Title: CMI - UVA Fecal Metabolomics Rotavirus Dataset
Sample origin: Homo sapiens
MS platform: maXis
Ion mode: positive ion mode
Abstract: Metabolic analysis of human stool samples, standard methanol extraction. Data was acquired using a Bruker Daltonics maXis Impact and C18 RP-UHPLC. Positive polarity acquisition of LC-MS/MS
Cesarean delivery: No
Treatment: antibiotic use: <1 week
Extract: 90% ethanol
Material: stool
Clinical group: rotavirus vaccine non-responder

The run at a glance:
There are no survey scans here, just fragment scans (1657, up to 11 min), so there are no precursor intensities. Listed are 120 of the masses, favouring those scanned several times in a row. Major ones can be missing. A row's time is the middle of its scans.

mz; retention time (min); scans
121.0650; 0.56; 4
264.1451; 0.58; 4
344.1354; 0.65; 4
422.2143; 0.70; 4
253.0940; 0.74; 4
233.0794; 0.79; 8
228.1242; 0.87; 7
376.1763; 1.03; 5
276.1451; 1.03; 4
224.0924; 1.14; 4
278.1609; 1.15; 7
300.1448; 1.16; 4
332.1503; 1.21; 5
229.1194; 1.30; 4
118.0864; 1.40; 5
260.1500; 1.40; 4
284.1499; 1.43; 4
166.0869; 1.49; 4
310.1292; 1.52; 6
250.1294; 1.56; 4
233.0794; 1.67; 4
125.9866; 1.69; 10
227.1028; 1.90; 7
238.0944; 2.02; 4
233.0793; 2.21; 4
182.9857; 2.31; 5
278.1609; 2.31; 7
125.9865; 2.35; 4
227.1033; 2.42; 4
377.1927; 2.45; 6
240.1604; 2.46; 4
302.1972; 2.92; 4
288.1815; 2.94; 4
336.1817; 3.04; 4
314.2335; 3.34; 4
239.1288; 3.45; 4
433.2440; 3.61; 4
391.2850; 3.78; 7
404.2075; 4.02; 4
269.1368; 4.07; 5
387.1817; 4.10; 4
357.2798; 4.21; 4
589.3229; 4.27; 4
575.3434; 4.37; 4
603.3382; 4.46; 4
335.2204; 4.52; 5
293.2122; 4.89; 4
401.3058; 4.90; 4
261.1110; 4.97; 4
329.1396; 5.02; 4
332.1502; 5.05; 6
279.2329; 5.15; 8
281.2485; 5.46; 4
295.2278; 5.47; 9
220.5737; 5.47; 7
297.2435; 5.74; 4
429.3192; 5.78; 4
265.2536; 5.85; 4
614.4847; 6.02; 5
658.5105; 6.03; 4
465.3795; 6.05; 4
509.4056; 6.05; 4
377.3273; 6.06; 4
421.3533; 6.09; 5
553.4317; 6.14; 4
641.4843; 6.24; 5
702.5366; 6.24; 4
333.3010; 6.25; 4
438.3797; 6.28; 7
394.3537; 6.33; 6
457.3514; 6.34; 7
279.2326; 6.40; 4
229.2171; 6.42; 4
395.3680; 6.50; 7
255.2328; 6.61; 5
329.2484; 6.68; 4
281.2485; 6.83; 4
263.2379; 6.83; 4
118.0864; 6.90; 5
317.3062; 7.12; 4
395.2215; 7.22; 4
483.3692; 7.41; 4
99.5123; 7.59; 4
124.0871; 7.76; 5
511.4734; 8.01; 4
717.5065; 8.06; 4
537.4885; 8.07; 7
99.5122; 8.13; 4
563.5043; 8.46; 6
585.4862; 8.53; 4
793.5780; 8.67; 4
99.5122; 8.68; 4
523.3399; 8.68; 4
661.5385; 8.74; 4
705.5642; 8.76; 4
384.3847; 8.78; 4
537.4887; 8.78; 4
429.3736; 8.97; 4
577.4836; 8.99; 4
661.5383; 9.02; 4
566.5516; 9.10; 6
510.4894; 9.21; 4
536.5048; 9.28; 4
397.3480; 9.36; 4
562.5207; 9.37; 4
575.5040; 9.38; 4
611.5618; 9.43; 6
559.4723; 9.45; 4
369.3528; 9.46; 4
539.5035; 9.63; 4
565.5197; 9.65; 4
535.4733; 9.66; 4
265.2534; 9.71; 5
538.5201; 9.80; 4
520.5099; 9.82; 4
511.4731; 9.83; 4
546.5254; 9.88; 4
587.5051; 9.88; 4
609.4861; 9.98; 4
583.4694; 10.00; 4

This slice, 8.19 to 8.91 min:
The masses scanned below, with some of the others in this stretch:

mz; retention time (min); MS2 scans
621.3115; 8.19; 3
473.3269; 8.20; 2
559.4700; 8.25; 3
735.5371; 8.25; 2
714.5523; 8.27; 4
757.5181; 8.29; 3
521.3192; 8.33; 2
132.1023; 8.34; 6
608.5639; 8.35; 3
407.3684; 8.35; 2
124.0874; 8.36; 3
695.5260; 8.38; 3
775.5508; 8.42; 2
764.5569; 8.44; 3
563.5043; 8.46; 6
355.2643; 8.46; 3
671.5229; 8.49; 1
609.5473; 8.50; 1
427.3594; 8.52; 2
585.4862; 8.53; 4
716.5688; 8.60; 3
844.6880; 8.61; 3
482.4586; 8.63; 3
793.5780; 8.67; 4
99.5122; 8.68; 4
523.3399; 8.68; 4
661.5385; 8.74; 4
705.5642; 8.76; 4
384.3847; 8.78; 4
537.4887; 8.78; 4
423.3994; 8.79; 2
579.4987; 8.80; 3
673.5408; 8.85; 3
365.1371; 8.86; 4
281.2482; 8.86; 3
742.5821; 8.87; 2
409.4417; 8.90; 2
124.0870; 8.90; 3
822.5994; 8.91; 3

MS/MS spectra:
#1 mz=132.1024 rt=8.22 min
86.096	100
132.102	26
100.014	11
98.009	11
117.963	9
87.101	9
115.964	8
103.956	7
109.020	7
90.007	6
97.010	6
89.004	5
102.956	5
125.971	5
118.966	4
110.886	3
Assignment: Likely formula C6H13NO2 ([M+H]+, ion C6H14NO2+). Confidence 0.93. Likely class: Carboxylic acids and derivatives. This scan alone may not settle the call.
Possible structures for C6H13NO2 [M+H]+ (probability): 12% Leucine, CC(C)CC(N)C(=O)O; 6% Isoleucine, CCC(C)C(N)C(=O)O; 4% Norleucine, CCCCC(N)C(=O)O; 78% something else
Assigned peaks: 132.102 precursor; 86.096 C5H12N+

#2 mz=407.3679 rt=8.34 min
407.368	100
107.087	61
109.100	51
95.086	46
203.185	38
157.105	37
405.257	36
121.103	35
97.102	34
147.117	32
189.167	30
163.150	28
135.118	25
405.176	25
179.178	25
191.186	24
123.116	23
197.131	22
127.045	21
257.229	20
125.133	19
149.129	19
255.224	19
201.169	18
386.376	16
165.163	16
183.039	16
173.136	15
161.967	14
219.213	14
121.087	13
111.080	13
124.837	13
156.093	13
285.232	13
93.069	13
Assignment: Best ion formula, uncertain: C30H47+. Some main peaks are unassigned, so the spectrum may be mixed.

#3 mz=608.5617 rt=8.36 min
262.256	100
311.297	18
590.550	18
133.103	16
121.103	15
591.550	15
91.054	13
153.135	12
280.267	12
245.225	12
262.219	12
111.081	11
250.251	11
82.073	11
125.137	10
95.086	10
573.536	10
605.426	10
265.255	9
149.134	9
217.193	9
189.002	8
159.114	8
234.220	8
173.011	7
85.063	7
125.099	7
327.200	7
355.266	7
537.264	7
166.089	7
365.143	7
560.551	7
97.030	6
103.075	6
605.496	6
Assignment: Ion formula C38H74NO4+; adduct and structure open. Some main peaks are unassigned, so the spectrum may be mixed.

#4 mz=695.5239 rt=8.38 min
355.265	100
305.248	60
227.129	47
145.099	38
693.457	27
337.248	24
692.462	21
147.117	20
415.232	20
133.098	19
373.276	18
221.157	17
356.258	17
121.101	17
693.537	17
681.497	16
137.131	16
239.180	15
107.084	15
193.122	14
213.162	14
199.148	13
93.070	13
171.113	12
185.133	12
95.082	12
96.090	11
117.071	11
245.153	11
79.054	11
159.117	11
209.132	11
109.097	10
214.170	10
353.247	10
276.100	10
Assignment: Fragments with one fitting formula: 171.113 C8H15N2O2+, 159.117 C12H15+, 147.117 C11H15+, 121.101 C9H13+, 93.070 C7H9+, 79.054 C6H7+. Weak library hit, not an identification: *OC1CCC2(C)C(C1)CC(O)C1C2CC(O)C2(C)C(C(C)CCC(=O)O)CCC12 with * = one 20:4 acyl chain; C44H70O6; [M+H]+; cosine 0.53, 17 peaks.

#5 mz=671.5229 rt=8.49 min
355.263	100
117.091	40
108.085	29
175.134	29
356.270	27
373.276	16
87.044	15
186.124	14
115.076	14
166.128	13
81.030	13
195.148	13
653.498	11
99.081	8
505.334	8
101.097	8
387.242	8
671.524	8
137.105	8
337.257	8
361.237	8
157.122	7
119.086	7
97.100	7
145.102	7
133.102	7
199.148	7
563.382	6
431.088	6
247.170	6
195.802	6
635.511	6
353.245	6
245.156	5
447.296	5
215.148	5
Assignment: Best ion formula, uncertain: C42H71O6+. This scan alone may not settle the call. Confidence 0.73.
Assigned peaks: 671.524 precursor; 373.276 C24H37O3+; 361.237 C22H33O4+; 355.263 C24H35O2+; 247.170 C16H23O2+; 199.148 C15H19+; 175.134 C9H19O3+; 157.122 C9H17O2+; 145.102 C11H13+; 133.102 C10H13+; 119.086 C9H11+; 117.091 C6H13O2+; 115.076 C6H11O2+; 101.097 C6H13O+; 99.081 C6H11O+; 97.100 C7H13+; 87.044 C4H7O2+

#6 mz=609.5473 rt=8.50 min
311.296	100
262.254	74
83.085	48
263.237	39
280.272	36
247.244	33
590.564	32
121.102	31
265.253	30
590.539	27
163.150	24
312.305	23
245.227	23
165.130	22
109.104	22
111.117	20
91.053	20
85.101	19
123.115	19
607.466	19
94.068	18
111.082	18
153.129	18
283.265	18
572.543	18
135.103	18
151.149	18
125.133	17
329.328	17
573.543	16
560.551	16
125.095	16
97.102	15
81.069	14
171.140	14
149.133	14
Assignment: Best ion formula, uncertain: C38H73O5+.

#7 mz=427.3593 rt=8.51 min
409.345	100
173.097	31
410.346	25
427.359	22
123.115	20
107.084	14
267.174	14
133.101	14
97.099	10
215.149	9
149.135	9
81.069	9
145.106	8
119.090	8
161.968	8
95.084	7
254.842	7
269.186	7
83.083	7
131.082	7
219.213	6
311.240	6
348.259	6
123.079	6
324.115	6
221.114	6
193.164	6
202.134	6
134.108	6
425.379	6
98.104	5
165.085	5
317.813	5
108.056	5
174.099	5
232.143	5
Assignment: Ion formula C29H47O2+; adduct and structure open. This scan alone may not settle the call.

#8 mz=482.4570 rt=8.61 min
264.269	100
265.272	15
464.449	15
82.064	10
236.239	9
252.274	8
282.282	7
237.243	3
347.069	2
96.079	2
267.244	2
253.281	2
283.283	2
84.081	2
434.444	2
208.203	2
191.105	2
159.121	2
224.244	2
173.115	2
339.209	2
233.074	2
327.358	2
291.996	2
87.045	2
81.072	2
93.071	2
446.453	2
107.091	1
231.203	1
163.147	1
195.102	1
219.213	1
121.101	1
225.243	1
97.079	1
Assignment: Tentatively the lipid Cer 30:1;O2 (C30H59NO3, [M+H]+). This scan alone may not settle the call. Confidence 0.58.
Assigned peaks: 464.449 C30H58NO2+; 264.269 C18H34N+; 82.064 C5H8N+

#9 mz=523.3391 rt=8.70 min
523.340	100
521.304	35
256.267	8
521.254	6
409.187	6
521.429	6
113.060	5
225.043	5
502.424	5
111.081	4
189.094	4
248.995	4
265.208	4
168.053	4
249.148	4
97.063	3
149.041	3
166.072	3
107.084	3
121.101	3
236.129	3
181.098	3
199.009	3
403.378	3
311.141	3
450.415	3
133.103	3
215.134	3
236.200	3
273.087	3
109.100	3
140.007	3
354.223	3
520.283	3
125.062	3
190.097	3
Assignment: Fragments with one fitting formula: 121.101 C9H13+, 113.060 C6H9O2+, 111.081 C7H11O+.

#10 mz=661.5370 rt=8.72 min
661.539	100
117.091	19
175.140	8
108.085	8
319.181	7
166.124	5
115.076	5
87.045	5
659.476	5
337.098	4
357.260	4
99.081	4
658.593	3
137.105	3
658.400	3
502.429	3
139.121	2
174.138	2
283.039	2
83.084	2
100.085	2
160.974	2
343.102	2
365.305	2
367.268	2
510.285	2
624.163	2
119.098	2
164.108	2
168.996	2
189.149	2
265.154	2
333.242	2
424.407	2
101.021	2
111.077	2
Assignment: Fragments with one fitting formula: 166.124 C10H16NO+, 164.108 C10H14NO+, 115.076 C6H11O2+, 99.081 C6H11O+, 87.045 C4H7O2+.

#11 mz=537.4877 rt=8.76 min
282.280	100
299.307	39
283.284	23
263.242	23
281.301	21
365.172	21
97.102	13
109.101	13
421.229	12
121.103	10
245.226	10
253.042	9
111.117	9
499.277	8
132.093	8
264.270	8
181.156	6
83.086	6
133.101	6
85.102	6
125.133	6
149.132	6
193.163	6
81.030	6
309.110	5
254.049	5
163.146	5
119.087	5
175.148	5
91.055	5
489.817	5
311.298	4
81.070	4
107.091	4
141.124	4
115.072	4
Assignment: Best ion formula, uncertain: C34H65O4+. This scan alone may not settle the call. Some main peaks are unassigned, so the spectrum may be mixed.

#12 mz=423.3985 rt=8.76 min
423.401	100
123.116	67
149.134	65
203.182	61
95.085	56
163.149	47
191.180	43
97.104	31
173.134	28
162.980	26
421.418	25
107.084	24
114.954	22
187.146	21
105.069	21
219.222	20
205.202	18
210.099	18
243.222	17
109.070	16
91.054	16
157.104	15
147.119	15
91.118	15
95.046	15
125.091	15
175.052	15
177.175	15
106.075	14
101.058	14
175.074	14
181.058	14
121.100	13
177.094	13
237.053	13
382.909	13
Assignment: Best ion formula, uncertain: C31H51+. This scan alone may not settle the call. Some main peaks are unassigned, so the spectrum may be mixed.

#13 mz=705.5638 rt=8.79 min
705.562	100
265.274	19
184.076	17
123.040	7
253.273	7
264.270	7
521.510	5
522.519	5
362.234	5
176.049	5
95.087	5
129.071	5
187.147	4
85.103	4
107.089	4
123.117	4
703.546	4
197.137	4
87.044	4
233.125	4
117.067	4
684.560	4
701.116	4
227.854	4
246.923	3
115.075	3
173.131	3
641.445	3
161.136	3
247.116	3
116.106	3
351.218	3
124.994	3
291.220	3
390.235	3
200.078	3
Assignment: Fragments with one fitting formula: 123.117 C9H15+, 87.044 C4H7O2+.

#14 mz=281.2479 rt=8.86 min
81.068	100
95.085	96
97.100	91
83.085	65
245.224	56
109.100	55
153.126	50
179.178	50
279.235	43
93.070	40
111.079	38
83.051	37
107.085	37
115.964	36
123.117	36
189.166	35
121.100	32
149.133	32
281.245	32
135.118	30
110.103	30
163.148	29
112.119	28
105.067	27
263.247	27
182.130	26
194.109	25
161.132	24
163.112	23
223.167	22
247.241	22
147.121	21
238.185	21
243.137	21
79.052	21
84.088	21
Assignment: Ion formula C18H33O2+; adduct and structure open.

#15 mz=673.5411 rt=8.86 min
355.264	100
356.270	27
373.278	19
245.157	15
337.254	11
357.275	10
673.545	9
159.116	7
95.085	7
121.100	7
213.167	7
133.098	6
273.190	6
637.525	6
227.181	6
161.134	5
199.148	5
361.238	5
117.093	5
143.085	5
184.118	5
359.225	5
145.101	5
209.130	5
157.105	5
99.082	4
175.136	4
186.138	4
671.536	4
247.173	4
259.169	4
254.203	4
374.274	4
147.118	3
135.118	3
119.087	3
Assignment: [M+H]+ of C42H72O6; a weak lead is CCCCCCCCC=CCCCCCCCC(=O)OC1CCC2(C)C(C1)CC(O)C1C2CC(O)C2(C)C(C(C)CCC(=O)O)CCC12 or something close to it. Confidence 0.69. Likely class: Steroids and steroid derivatives. This scan alone may not settle the call.
Possible structures for C42H72O6 [M+H]+ (probability): 16% CCCCCCCCC=CCCCCCCCC(=O)OC1CCC2(C)C(C1)CC(O)C1C2CC(O)C2(C)C(C(C)CCC(=O)O)CCC12; 84% something else
Assigned peaks: 673.545 precursor; 361.238 C22H33O4+; 355.264 C24H35O2+; 337.254 C24H33O+; 227.181 C17H23+; 199.148 C15H19+; 159.116 C12H15+; 145.101 C11H13+; 143.085 C11H11+; 95.085 C7H11+

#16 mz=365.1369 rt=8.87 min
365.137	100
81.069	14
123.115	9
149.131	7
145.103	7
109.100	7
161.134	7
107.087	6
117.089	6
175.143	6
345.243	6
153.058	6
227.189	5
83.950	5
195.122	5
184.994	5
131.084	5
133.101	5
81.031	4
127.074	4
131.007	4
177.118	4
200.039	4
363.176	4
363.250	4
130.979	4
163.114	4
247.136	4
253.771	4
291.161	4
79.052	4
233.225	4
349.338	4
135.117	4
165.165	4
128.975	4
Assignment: Best ion formula, uncertain: C20H22NaO5+.

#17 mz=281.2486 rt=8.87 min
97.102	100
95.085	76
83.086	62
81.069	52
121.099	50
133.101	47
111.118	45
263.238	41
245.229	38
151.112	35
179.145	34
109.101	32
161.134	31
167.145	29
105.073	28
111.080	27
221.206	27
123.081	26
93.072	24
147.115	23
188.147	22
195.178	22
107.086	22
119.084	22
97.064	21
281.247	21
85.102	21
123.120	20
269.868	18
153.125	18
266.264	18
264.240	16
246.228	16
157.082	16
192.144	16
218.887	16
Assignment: Ion formula C18H33O2+; adduct and structure open.

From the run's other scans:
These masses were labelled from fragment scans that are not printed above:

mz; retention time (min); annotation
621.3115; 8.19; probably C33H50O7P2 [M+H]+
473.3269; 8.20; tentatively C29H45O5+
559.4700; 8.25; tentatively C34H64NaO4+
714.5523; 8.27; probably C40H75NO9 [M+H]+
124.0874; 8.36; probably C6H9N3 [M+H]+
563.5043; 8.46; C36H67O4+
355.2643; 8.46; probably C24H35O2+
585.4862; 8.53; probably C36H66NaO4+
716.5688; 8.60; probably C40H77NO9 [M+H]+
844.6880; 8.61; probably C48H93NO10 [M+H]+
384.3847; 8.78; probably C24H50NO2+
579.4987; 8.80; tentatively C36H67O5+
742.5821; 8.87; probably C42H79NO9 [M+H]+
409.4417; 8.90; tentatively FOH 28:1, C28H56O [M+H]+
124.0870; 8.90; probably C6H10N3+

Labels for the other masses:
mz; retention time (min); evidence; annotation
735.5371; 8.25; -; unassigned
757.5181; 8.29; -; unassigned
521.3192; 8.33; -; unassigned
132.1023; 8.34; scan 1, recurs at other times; probably C6H13NO2 [M+H]+ (perhaps background, or a peak's tail)
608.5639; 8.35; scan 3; probably C38H74NO4+ (the spectrum may be mixed)
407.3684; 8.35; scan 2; tentatively C30H47+ (the spectrum may be mixed)
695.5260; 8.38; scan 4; unassigned
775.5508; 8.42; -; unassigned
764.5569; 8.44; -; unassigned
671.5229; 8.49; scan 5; tentatively C42H71O6+
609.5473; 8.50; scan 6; tentatively C38H73O5+
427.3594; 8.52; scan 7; probably C29H47O2+
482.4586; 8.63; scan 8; tentatively Cer 30:1;O2, C30H59NO3 [M+H]+
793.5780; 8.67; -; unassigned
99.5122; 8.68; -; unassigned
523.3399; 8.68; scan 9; unassigned
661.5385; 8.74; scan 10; unassigned
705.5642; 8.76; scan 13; unassigned
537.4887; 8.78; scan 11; tentatively C34H65O4+ (the spectrum may be mixed)
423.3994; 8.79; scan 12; tentatively C31H51+ (the spectrum may be mixed)
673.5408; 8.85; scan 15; tentatively CCCCCCCCC=CCCCCCCCC(=O)OC1CCC2(C)C(C1)CC(O)C1C2CC(O)C2(C)C(C(C)CCC(=O)O)CCC12 or an isomer, C42H72O6 [M+H]+
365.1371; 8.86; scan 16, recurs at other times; tentatively C20H22NaO5+ (perhaps background, or a peak's tail)
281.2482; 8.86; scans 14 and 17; probably C18H33O2+
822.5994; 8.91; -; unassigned